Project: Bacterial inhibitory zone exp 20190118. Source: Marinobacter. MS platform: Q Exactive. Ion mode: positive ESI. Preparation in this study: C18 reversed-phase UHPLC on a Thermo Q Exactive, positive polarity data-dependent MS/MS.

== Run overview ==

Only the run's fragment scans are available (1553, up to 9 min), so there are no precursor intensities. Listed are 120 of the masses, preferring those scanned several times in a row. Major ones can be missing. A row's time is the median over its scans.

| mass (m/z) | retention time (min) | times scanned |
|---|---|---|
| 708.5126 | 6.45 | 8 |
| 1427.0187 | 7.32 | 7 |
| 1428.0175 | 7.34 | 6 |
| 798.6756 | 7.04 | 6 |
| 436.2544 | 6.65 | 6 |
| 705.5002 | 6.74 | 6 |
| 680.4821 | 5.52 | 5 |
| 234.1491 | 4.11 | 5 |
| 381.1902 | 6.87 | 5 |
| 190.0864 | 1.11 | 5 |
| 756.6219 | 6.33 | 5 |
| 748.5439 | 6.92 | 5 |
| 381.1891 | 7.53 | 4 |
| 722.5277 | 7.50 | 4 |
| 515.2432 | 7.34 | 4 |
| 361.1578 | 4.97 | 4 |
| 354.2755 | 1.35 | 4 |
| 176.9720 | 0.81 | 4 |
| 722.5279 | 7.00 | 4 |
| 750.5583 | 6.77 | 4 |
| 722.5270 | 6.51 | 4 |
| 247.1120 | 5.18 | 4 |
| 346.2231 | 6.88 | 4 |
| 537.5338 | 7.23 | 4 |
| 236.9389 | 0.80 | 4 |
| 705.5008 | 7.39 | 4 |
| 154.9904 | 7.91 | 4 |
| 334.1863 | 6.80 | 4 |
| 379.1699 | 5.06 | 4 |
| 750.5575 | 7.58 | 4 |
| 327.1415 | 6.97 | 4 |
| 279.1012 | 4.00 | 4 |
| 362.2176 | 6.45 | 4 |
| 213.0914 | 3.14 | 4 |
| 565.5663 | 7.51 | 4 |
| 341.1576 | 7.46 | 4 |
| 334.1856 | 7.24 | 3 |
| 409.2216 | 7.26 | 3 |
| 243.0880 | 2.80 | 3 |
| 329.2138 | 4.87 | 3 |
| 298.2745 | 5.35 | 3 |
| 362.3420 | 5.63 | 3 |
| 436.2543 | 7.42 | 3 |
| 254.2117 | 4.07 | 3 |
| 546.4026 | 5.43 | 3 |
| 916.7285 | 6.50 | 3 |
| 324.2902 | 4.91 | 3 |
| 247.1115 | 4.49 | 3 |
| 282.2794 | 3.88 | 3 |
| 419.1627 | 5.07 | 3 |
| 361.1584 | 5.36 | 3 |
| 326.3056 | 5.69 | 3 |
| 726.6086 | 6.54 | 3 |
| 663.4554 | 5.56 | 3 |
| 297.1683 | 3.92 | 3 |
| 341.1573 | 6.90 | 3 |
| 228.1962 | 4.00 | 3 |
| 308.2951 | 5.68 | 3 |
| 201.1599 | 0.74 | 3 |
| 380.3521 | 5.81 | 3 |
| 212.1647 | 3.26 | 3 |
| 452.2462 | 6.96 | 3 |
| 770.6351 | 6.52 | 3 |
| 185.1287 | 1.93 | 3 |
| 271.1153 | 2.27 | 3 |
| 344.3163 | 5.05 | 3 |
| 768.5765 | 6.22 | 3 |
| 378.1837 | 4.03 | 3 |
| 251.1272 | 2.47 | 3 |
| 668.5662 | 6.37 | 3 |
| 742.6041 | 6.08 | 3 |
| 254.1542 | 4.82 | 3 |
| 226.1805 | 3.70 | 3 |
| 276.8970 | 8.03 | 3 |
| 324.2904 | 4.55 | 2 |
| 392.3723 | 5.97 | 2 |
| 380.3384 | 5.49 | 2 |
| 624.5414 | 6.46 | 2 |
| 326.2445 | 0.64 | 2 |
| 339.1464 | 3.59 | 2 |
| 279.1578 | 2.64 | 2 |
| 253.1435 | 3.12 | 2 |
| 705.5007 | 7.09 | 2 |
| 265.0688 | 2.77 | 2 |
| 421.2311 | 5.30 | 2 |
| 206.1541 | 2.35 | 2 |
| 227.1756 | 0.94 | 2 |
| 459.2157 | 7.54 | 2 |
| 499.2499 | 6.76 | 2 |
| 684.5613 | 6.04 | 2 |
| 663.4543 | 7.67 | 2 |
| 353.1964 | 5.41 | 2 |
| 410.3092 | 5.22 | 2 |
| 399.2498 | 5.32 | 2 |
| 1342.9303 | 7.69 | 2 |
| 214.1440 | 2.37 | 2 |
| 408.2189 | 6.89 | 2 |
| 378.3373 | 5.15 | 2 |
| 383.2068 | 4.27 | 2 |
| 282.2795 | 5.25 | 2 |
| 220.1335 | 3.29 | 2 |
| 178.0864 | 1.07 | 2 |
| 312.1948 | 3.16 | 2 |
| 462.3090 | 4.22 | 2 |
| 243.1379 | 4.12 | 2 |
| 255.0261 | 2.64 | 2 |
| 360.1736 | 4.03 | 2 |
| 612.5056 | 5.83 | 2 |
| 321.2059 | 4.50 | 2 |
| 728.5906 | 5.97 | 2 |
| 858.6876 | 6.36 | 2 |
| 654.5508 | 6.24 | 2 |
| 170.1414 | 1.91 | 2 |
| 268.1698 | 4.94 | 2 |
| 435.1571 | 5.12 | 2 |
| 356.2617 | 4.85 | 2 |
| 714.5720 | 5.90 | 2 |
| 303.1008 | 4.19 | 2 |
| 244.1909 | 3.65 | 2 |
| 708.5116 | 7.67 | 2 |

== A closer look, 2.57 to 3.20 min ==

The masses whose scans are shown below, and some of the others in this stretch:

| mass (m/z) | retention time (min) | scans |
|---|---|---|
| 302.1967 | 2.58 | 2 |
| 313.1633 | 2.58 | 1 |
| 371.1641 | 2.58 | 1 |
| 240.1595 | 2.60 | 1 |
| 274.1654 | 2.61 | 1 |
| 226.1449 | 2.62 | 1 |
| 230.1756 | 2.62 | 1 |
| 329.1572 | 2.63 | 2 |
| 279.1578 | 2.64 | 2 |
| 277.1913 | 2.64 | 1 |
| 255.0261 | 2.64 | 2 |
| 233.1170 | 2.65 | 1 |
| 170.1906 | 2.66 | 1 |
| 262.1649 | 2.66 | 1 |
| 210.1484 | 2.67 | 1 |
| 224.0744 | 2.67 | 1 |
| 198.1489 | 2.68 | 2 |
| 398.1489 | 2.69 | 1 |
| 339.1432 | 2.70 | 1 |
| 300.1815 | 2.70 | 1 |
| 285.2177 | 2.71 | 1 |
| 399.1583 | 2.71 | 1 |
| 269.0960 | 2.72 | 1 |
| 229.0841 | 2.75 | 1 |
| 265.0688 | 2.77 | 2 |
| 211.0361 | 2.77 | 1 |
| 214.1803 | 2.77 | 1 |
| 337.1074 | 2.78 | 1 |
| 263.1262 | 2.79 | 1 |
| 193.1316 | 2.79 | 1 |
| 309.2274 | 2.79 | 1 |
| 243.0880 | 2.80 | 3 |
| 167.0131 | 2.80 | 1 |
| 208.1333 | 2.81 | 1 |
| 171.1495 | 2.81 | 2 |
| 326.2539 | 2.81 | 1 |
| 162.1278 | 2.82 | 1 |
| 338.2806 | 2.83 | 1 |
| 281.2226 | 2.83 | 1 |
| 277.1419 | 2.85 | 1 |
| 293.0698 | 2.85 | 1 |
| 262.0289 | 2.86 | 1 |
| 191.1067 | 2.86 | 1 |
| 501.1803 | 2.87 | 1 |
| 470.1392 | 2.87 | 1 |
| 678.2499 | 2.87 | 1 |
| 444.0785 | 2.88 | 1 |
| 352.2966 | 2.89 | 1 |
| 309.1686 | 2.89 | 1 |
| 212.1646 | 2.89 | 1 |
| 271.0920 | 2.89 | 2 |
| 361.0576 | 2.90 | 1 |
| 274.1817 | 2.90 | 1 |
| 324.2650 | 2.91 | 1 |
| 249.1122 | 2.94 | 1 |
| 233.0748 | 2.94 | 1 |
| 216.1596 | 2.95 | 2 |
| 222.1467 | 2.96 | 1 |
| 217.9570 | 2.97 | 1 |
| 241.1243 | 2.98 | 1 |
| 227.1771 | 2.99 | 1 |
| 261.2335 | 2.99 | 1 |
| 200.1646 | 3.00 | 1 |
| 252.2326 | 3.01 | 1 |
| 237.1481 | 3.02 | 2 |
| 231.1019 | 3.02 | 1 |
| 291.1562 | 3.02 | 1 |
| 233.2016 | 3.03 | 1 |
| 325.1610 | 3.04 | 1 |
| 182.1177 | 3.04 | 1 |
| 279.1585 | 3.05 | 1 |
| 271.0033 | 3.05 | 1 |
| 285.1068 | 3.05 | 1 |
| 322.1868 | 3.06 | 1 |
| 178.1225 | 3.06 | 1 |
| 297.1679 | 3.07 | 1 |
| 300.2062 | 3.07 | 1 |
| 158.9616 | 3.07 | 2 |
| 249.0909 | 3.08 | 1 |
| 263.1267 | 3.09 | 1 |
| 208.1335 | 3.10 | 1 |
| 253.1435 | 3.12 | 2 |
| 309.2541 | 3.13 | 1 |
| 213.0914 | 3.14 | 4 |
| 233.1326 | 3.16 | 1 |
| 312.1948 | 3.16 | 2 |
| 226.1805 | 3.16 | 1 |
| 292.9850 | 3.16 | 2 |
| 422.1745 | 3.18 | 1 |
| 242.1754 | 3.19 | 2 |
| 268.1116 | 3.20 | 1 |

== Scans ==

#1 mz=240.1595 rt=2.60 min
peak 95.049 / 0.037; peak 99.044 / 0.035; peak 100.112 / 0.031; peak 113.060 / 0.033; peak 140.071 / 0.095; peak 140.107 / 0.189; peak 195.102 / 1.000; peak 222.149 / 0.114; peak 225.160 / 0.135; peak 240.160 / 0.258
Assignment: The ion is C13H22NO3+.
Peak formulas, by exact mass:
  140.071 C7H10NO2+
  140.107 C8H14NO+
  195.102 C11H15O3+ loss of C2H7N
  222.149 C13H20NO2+ loss of H2O
  240.160 precursor

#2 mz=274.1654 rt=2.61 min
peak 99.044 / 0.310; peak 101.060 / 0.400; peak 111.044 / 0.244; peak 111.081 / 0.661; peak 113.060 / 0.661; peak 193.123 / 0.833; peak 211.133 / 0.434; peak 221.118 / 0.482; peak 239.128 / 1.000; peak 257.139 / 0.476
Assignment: The ion is C13H24NO5+.
Peak formulas, by exact mass:
  99.044 C5H7O2+
  101.060 C5H9O2+
  111.044 C6H7O2+
  111.081 C7H11O+
  113.060 C6H9O2+
  193.123 C12H17O2+
  211.133 C12H19O3+ loss of CH5NO2
  221.118 C13H17O3+ loss of 2 H2O + NH3
  239.128 C13H19O4+ loss of H2O + NH3
  257.139 C13H21O5+ loss of NH3

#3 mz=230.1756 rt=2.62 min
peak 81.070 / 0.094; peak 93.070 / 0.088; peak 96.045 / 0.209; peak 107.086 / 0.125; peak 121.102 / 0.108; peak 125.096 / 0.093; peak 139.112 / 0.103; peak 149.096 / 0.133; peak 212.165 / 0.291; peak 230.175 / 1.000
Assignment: The ion is C12H24NO3+.
Peak formulas, by exact mass:
  81.070 C6H9+
  93.070 C7H9+
  96.045 C5H6NO+
  107.086 C8H11+
  121.102 C9H13+
  125.096 C8H13O+
  139.112 C9H15O+ loss of C3H9NO2
  149.096 C10H13O+
  212.165 C12H22NO2+ loss of H2O
  230.175 precursor

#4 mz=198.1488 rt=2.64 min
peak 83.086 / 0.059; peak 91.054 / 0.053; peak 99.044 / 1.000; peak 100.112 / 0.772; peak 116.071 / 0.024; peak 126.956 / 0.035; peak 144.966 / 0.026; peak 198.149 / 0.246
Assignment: Likely formula C11H19NO2 ([M+H]+, ion C11H20NO2+).
Peak formulas, by exact mass:
  83.086 C6H11+
  91.054 C7H7+
  99.044 C5H7O2+ loss of C6H13N
  100.112 C6H14N+ loss of C5H6O2
  198.149 precursor
Possible structures for C11H19NO2 [M+H]+ (probability):
  36% N-cyclohexyl-4-oxopentanamide, CC(=O)CCC(=O)NC1CCCCC1
  64% other

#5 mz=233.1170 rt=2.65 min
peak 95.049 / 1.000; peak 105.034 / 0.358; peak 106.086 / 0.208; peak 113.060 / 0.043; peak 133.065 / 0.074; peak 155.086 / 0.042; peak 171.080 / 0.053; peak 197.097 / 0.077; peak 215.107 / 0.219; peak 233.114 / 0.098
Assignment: The ion is C14H17O3+. Class: Organooxygen compounds.
Peak formulas, by exact mass:
  95.049 C6H7O+
  105.034 C7H5O+
  113.060 C6H9O2+
  133.065 C9H9O+
  155.086 C12H11+ loss of C2H6O3
  171.080 C12H11O+ loss of C2H6O2
  197.097 C14H13O+ loss of 2 H2O
  215.107 C14H15O2+ loss of H2O

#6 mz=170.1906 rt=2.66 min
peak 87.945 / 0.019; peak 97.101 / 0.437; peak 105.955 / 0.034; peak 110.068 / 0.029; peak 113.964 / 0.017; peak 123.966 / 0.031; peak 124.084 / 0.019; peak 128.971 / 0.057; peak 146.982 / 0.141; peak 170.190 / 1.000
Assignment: The ion is C11H24N+. Class: Organonitrogen compounds.
Peak formulas, by exact mass:
  97.101 C7H13+ loss of C4H11N
  170.190 precursor

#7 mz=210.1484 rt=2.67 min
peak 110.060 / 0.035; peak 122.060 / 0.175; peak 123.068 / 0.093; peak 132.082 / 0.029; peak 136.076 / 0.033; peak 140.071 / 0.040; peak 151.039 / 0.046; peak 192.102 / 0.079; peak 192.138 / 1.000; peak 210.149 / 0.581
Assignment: Ion formula probably C12H20NO2+.
Peak formulas, by exact mass:
  122.060 C7H8NO+ loss of C5H12O
  140.071 C7H10NO2+ loss of C5H10
  192.138 C12H18NO+ loss of H2O
  210.149 precursor

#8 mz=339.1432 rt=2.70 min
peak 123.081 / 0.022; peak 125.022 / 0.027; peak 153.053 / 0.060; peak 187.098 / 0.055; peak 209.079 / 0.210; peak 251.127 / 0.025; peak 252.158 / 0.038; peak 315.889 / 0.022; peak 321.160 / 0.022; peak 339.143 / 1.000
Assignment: Likely formula C15H24O7 ([M+Na]+, ion C15H24NaO7+).
Peak formulas, by exact mass:
  123.081 C8H11O+
  125.022 C4H6NaO3+
  153.053 C6H10NaO3+
  187.098 C9H15O4+
  209.079 C9H14NaO4+
  339.143 precursor

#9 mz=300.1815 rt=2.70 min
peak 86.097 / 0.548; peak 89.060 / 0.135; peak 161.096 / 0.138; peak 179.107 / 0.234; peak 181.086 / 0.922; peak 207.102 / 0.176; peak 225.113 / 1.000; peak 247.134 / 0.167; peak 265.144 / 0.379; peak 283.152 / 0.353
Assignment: The ion is C15H26NO5+.
Peak formulas, by exact mass:
  89.060 C4H9O2+
  161.096 C11H13O+
  179.107 C11H15O2+
  181.086 C10H13O3+
  207.102 C12H15O3+
  225.113 C12H17O4+ loss of C3H9NO
  247.134 C15H19O3+ loss of 2 H2O + NH3
  265.144 C15H21O4+ loss of H2O + NH3

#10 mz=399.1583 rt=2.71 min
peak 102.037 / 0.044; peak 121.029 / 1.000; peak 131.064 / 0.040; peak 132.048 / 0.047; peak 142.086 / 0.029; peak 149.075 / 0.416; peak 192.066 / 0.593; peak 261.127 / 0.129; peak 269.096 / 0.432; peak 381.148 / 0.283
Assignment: Likely formula C18H26N2O6S ([M+H]+, ion C18H27N2O6S+). Class: Carboxylic acids and derivatives.
Peak formulas, by exact mass:
  102.037 C4H8NS+
  121.029 C7H5O2+
  131.064 C5H11N2S+
  132.048 C5H10NOS+
  149.075 C5H13N2OS+
  192.066 C10H10NO3+
  261.127 C11H21N2O3S+
  269.096 C12H17N2O3S+
  381.148 C18H25N2O5S+ loss of H2O
Possible structures for C18H26N2O6S [M+H]+ (probability):
  10% CC(C)(CO)C(O)C(=O)NCCC(=O)NCCSC(=O)c1ccc(O)cc1 (in silico)
  6% CC(C)(CO)C(O)C(=O)NCCC(=O)NCCSC(=O)c1ccccc1O (in silico)
  84% other

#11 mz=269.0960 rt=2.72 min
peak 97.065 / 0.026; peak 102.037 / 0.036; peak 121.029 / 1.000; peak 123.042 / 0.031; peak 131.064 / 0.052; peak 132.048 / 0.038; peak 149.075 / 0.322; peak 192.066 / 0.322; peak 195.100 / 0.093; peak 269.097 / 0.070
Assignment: Likely formula C12H16N2O3S ([M+H]+, ion C12H17N2O3S+).
Peak formulas, by exact mass:
  121.029 C7H5O2+
  131.064 C5H11N2S+
  149.075 C5H13N2OS+
  192.066 C10H10NO3+ loss of C2H7NS
  269.097 precursor
Possible structures for C12H16N2O3S [M+H]+ (probability):
  21% O=C(CCNC(=O)c1ccc(O)cc1)NCCS (in silico)
  79% other

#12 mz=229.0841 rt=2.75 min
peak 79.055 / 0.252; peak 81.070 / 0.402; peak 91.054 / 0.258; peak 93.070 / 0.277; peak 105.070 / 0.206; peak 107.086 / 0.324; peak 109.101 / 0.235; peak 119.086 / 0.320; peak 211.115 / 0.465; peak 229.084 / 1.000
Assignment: Likely formula C12H14O3 ([M+Na]+, ion C12H14NaO3+). Another ion of the same compound would help confirm this.
Peak formulas, by exact mass:
  79.055 C6H7+
  81.070 C6H9+
  91.054 C7H7+
  93.070 C7H9+
  105.070 C8H9+
  107.086 C8H11+
  109.101 C8H13+
  119.086 C9H11+
  229.084 precursor

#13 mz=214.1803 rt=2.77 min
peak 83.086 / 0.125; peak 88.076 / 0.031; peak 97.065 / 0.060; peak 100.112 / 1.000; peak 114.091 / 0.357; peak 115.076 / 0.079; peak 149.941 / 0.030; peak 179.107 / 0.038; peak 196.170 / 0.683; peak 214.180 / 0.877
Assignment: Likely formula C12H23NO2 ([M+H]+, ion C12H24NO2+).
Peak formulas, by exact mass:
  83.086 C6H11+
  97.065 C6H9O+
  100.112 C6H14N+
  114.091 C6H12NO+
  115.076 C6H11O2+ loss of C6H13N
  196.170 C12H22NO+ loss of H2O
  214.180 precursor
Possible structures for C12H23NO2 [M+H]+ (probability):
  17% N-cyclohexyl-6-hydroxyhexanamide, O=C(CCCCCO)NC1CCCCC1 (in silico)
  83% other

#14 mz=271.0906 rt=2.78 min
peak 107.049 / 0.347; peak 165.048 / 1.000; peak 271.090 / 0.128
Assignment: Likely formula C15H14N2OS ([M+H]+, ion C15H15N2OS+).
Peak formulas, by exact mass:
  107.049 C7H7O+
  165.048 C8H9N2S+
  271.090 precursor

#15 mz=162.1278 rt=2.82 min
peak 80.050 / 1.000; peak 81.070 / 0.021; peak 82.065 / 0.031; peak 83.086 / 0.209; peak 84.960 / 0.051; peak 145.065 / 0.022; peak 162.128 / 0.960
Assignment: Likely formula C11H15N ([M+H]+, ion C11H16N+).
Peak formulas, by exact mass:
  80.050 C5H6N+ loss of C6H10
  83.086 C6H11+ loss of C5H5N
  162.128 precursor

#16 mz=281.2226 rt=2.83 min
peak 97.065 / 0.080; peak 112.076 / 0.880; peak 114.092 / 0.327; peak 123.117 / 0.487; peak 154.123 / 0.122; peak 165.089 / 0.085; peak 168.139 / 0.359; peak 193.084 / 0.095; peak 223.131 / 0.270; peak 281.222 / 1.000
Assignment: The ion is C16H29N2O2+.
Peak formulas, by exact mass:
  97.065 C6H9O+
  112.076 C6H10NO+
  114.092 C6H12NO+
  123.117 C9H15+
  154.123 C9H16NO+
  168.139 C10H18NO+
  281.222 precursor

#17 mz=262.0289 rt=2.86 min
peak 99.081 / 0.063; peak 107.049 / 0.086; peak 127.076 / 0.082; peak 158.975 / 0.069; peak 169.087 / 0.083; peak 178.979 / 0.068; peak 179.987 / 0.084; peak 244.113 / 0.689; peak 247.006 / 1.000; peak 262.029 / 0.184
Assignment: No confident match or formula.

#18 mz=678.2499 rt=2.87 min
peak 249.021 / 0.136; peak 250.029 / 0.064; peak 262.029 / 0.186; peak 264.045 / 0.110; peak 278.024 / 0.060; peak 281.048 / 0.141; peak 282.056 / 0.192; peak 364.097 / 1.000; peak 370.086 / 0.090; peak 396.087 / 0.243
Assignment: Formula candidates: C31H40N3O14+, score 0.10.

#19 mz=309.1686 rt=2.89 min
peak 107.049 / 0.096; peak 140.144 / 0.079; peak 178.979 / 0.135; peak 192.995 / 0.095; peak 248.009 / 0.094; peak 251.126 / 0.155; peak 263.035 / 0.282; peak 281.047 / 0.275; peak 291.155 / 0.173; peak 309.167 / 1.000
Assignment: Fragments with one fitting formula: 140.144 C9H18N+.

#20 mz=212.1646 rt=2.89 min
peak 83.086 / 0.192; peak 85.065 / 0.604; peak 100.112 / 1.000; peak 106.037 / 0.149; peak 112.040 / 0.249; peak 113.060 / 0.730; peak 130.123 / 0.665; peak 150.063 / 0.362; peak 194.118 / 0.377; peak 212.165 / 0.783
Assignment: Likely formula C12H21NO2 ([M+H]+, ion C12H22NO2+).
Peak formulas, by exact mass:
  83.086 C6H11+
  85.065 C5H9O+
  100.112 C6H14N+
  112.040 C5H6NO2+
  113.060 C6H9O2+ loss of C6H13N
  130.123 C7H16NO+ loss of C5H6O
  212.165 precursor

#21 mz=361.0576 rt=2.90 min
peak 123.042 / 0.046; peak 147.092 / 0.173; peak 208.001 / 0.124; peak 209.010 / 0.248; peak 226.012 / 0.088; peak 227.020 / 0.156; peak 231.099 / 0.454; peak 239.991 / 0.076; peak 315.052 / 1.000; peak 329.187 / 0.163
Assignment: Mass differences fit CH2O2 to 315.052. Fragments with one fitting formula: 147.092 C9H11N2+.

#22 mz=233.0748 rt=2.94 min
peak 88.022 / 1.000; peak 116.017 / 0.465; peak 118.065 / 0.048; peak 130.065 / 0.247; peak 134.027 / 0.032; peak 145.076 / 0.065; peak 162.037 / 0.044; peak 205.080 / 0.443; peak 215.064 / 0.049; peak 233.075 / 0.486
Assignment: Likely formula C12H12N2OS ([M+H]+, ion C12H13N2OS+).
Peak formulas, by exact mass:
  88.022 C3H6NS+
  116.017 C4H6NOS+
  118.065 C8H8N+
  130.065 C9H8N+
  145.076 C9H9N2+ loss of C3H4OS
  162.037 C9H8NS+ loss of C3H5NO
  205.080 C11H13N2S+ loss of CO
  215.064 C12H11N2S+ loss of H2O
  233.075 precursor
Possible structures for C12H12N2OS [M+H]+ (probability):
  8% O=C1NCCSC1c1c[nH]c2ccccc12 (in silico)
  5% O=C1SCCNC1c1c[nH]c2ccccc12 (in silico)
  4% O=CN1CCSC1c1c[nH]c2ccccc12 (in silico)
  83% other

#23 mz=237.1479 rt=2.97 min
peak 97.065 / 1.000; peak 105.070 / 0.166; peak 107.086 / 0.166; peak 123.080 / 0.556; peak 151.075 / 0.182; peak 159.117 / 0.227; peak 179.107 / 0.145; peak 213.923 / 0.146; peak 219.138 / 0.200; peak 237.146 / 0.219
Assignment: The ion is C14H21O3+.
Peak formulas, by exact mass:
  97.065 C6H9O+
  105.070 C8H9+
  107.086 C8H11+
  123.080 C8H11O+
  151.075 C9H11O2+ loss of C5H10O
  159.117 C12H15+ loss of C2H6O3
  179.107 C11H15O2+ loss of C3H6O
  219.138 C14H19O2+ loss of H2O
  237.146 precursor
Possible structures for C14H20O3 [M+H]+ (probability):
  10% CC(=O)C=C(C)C12OOC(C=C1C)CC2(C)C
  90% other

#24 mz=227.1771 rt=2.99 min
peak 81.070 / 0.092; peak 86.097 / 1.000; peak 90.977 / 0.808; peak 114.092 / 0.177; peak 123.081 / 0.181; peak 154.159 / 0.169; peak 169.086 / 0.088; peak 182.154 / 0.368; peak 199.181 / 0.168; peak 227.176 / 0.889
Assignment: Likely formula C12H22N2O2 ([M+H]+, ion C12H23N2O2+). Class: Carboxylic acids and derivatives.
Peak formulas, by exact mass:
  81.070 C6H9+
  86.097 C5H12N+
  114.092 C6H12NO+
  123.081 C8H11O+
  154.159 C10H20N+ loss of C2H3NO2
  182.154 C11H20NO+ loss of CH3NO
  199.181 C11H23N2O+ loss of CO
  227.176 precursor
Possible structures for C12H22N2O2 [M+H]+ (probability):
  11% Cyclo(L-leucyl-leucyl), CC(C)CC1NC(=O)C(CC(C)C)NC1=O
  89% other

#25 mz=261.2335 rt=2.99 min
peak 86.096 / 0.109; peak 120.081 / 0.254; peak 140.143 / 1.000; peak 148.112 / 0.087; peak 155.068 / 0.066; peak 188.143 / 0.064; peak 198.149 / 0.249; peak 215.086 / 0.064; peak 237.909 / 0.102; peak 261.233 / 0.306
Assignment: Fragments with one fitting formula: 148.112 C10H14N+, 140.143 C9H18N+, 120.081 C8H10N+, 86.096 C5H12N+. Often a marker: 120.081 (phenylalanine immonium); isomers are possible. Formula candidates: C17H29N2+, score 0.15.

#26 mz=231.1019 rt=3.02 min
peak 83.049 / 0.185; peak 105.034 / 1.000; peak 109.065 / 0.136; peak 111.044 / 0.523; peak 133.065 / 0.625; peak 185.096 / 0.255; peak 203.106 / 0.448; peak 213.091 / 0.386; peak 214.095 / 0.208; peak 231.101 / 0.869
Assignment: The ion is C14H15O3+.
Peak formulas, by exact mass:
  83.049 C5H7O+
  105.034 C7H5O+
  109.065 C7H9O+
  111.044 C6H7O2+
  133.065 C9H9O+ loss of C5H6O2
  185.096 C13H13O+ loss of CH2O2
  203.106 C13H15O2+ loss of CO
  213.091 C14H13O2+ loss of H2O
  231.101 precursor

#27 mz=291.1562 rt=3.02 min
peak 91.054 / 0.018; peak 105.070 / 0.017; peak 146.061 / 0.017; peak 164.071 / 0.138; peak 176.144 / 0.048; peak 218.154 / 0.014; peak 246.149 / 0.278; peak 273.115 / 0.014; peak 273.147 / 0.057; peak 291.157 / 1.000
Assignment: Ion formula probably C15H24NaO4+. A better scan would help confirm this.

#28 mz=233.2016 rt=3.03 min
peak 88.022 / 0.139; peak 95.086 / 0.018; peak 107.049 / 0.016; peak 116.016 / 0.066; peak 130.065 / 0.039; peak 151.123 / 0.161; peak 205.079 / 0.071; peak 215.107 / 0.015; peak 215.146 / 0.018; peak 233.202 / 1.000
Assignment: Fragments with one fitting formula: 151.123 C9H15N2+, 95.086 C7H11+.

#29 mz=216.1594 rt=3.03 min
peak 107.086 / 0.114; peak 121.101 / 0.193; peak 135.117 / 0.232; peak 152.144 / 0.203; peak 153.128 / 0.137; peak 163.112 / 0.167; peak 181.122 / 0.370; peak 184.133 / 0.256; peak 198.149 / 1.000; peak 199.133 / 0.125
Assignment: Likely formula C11H21NO3 ([M+H]+, ion C11H22NO3+).
Peak formulas, by exact mass:
  107.086 C8H11+
  121.101 C9H13+
  135.117 C10H15+
  152.144 C10H18N+ loss of CH2O2 + H2O
  153.128 C10H17O+ loss of CH5NO2
  163.112 C11H15O+ loss of 2 H2O + NH3
  181.122 C11H17O2+ loss of H2O + NH3
  184.133 C10H18NO2+ loss of CH4O
  198.149 C11H20NO2+ loss of H2O
  199.133 C11H19O3+ loss of NH3
Possible structures for C11H21NO3 [M+H]+ (probability):
  19% 11-amino-11-oxoundecanoic acid, NC(=O)CCCCCCCCCC(=O)O (in silico)
  3% 11-amino-2-oxoundecanoic acid, NCCCCCCCCCC(=O)C(=O)O
  78% other

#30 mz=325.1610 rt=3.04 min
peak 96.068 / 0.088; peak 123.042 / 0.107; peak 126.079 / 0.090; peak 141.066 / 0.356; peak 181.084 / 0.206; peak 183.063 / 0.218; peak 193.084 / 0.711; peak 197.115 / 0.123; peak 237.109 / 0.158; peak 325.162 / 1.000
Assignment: No annotation.

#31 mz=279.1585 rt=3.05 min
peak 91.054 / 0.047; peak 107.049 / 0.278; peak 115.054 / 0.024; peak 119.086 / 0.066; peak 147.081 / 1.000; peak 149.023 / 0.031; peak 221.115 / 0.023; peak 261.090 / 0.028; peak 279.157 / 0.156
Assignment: The ion is C16H23O4+.
Peak formulas, by exact mass:
  91.054 C7H7+
  107.049 C7H7O+
  119.086 C9H11+
  147.081 C10H11O+
  279.157 precursor

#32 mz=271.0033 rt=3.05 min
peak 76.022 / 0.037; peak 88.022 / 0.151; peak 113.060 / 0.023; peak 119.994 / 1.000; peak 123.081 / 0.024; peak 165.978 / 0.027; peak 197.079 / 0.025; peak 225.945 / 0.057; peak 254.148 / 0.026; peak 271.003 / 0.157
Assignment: Likely formula C10H10N2OS3 ([M+H]+, ion C10H11N2OS3+). Class: Benzothiazoles.
Peak formulas, by exact mass:
  88.022 C3H6NS+
  119.994 C3H6NS2+
  271.003 precursor

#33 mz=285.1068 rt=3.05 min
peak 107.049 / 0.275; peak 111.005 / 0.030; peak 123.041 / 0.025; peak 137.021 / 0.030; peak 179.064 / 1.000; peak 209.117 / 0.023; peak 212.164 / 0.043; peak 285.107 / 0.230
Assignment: Likely formula C16H16N2OS ([M+H]+, ion C16H17N2OS+). A better scan would help confirm this.
Peak formulas, by exact mass:
  107.049 C7H7O+
  179.064 C9H11N2S+
  285.107 precursor

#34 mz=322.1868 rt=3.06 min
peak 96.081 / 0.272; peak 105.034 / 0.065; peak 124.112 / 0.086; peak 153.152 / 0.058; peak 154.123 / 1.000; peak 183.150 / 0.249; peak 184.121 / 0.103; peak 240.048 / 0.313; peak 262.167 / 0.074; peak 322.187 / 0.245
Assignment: Ion formula probably C14H28NO7+. The call may need more than this one scan.
Peak formulas, by exact mass:
  105.034 C7H5O+
  154.123 C9H16NO+
  322.187 precursor

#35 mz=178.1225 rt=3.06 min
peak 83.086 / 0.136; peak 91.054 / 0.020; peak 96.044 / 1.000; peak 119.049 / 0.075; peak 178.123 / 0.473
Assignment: Likely formula C11H15NO ([M+H]+, ion C11H16NO+).
Peak formulas, by exact mass:
  83.086 C6H11+ loss of C5H5NO
  96.044 C5H6NO+ loss of C6H10
  119.049 C8H7O+ loss of C3H9N
  178.123 precursor

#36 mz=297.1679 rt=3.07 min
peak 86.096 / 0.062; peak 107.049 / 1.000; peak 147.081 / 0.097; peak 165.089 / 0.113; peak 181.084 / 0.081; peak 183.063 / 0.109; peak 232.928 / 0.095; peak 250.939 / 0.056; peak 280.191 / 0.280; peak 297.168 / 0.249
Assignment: Fragments with one fitting formula: 107.049 C7H7O+, 86.096 C5H12N+.

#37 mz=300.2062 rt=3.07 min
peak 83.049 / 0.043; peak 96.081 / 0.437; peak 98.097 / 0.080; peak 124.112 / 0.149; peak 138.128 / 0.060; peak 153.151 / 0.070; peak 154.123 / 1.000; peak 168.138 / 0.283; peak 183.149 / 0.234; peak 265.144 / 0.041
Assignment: Formula candidates: C18H26N3O+, score 0.62. The first would be C18H25N3O as [M+H]+. If C18H26N3O+: fragment formulas: 183.149 C10H19N2O+, 168.138 C10H18NO+, 154.123 C9H16NO+, 138.128 C9H16N+, 124.112 C8H14N+, 98.097 C6H12N+, 96.081 C6H10N+, 83.049 C5H7O+.

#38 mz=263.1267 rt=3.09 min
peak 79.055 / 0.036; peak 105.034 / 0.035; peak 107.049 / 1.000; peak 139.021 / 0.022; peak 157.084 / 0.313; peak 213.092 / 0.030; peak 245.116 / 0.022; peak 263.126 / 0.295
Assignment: Ion formula probably C15H19O4+.
Peak formulas, by exact mass:
  107.049 C7H7O+
  263.126 precursor

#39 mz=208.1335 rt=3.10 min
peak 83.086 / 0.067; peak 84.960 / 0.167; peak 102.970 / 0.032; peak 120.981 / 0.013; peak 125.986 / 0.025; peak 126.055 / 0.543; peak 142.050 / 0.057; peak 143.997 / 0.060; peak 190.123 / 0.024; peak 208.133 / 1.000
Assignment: Ion formula probably C12H18NO2+.
Peak formulas, by exact mass:
  83.086 C6H11+
  126.055 C6H8NO2+ loss of C6H10
  190.123 C12H16NO+ loss of H2O
  208.133 precursor

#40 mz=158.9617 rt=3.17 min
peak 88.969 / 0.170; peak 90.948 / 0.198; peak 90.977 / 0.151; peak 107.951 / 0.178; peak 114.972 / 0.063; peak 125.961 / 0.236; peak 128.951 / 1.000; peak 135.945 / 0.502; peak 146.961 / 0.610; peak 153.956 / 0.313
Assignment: Reads as salt cluster ion.

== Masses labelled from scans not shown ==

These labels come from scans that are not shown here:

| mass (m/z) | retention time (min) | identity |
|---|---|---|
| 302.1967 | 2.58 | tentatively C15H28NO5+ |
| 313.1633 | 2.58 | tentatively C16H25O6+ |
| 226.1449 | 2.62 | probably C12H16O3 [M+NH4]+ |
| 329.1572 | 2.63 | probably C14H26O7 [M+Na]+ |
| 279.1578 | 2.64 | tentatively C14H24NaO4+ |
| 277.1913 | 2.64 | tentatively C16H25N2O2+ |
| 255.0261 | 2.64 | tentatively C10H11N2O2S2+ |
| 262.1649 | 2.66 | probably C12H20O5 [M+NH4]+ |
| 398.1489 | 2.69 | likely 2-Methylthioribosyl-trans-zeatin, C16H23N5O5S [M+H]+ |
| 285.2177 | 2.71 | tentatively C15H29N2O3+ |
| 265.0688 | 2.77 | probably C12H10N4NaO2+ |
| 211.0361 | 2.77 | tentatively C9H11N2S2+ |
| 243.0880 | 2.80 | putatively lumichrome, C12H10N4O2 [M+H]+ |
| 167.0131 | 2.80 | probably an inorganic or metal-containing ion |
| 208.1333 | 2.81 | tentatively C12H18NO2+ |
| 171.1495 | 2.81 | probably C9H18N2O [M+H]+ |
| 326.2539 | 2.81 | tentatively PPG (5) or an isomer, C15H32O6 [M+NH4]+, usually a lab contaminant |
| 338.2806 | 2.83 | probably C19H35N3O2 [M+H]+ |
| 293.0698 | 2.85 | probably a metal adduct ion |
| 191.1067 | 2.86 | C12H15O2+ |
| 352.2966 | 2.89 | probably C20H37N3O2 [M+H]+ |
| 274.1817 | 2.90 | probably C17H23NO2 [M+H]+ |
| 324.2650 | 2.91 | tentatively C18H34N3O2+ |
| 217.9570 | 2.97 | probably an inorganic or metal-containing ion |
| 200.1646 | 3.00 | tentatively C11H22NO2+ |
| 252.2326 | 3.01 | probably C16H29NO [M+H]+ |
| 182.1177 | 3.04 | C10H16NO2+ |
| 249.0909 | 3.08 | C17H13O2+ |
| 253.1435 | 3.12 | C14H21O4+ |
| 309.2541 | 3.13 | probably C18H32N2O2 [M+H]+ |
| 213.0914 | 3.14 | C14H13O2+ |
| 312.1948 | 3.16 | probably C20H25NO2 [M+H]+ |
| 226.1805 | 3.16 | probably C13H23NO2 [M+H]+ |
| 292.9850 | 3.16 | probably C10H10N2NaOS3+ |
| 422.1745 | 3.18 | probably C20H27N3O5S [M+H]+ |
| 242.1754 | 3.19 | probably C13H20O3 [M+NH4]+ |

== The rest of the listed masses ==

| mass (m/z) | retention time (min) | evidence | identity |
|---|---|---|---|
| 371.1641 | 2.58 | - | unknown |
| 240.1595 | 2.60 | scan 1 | C13H22NO3+ |
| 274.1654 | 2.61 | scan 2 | C13H24NO5+ |
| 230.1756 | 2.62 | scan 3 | C12H24NO3+ |
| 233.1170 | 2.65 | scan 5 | C14H17O3+ |
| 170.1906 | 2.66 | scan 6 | C11H24N+ |
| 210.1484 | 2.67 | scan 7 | tentatively C12H20NO2+ |
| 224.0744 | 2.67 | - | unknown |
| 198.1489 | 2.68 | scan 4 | probably C11H19NO2 [M+H]+ |
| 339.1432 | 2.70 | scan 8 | probably C15H24O7 [M+Na]+ |
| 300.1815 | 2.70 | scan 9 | C15H26NO5+ |
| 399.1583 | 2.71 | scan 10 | probably C18H26N2O6S [M+H]+ |
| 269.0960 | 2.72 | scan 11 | probably C12H16N2O3S [M+H]+ |
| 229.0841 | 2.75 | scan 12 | probably C12H14O3 [M+Na]+ |
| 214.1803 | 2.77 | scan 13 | probably C12H23NO2 [M+H]+ |
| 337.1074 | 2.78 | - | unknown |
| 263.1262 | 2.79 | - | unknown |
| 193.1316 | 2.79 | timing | probably [M+Na]+ of the molecule that gives 171.1495 (C9H18N2O) |
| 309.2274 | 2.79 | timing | probably [M+H]+ of the molecule that gives 326.2539 (tentatively PPG (5) or an isomer), usually a lab contaminant |
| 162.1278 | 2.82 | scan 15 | probably C11H15N [M+H]+ |
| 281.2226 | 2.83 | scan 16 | C16H29N2O2+ |
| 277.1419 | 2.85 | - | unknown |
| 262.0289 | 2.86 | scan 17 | unknown |
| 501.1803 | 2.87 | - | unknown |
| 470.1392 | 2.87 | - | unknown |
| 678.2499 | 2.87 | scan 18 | unknown |
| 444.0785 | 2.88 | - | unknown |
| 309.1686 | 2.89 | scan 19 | unknown |
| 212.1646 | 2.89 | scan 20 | probably C12H21NO2 [M+H]+ |
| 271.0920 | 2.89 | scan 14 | probably C15H14N2OS [M+H]+ |
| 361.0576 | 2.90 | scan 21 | unknown |
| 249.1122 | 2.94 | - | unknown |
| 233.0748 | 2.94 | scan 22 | probably C12H12N2OS [M+H]+ |
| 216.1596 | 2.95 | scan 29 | probably C11H21NO3 [M+H]+ |
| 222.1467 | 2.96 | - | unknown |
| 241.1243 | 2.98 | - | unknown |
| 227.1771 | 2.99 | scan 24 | probably C12H22N2O2 [M+H]+ |
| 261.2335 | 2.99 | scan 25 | unknown |
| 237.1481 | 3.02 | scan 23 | C14H21O3+ |
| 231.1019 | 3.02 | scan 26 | C14H15O3+ |
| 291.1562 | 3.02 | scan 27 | tentatively C15H24NaO4+ |
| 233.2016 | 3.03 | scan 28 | unknown |
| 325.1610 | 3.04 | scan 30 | unknown |
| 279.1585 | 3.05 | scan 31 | C16H23O4+ |
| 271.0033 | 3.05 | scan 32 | probably C10H10N2OS3 [M+H]+ |
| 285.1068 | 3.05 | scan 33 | probably C16H16N2OS [M+H]+ |
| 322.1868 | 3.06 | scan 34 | tentatively C14H28NO7+ |
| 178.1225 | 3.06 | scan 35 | probably C11H15NO [M+H]+ |
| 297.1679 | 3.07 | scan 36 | unknown |
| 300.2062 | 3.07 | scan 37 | unknown |
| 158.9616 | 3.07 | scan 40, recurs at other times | probably a salt cluster ion (perhaps background, or a peak's tail) |
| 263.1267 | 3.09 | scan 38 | tentatively C15H19O4+ |
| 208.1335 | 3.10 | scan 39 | tentatively C12H18NO2+ |
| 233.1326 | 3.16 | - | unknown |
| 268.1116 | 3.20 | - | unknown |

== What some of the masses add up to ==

- At 2.81 min, 2 masses probably come from one molecule, C9H18N2O: 171.1495 [M+H]+ and 193.1316 [M+Na]+.
- At 2.81 min, 2 masses probably come from one molecule, tentatively PPG (5) or an isomer (C15H32O6), usually a lab contaminant: 326.2539 [M+NH4]+ and 309.2274 [M+H]+.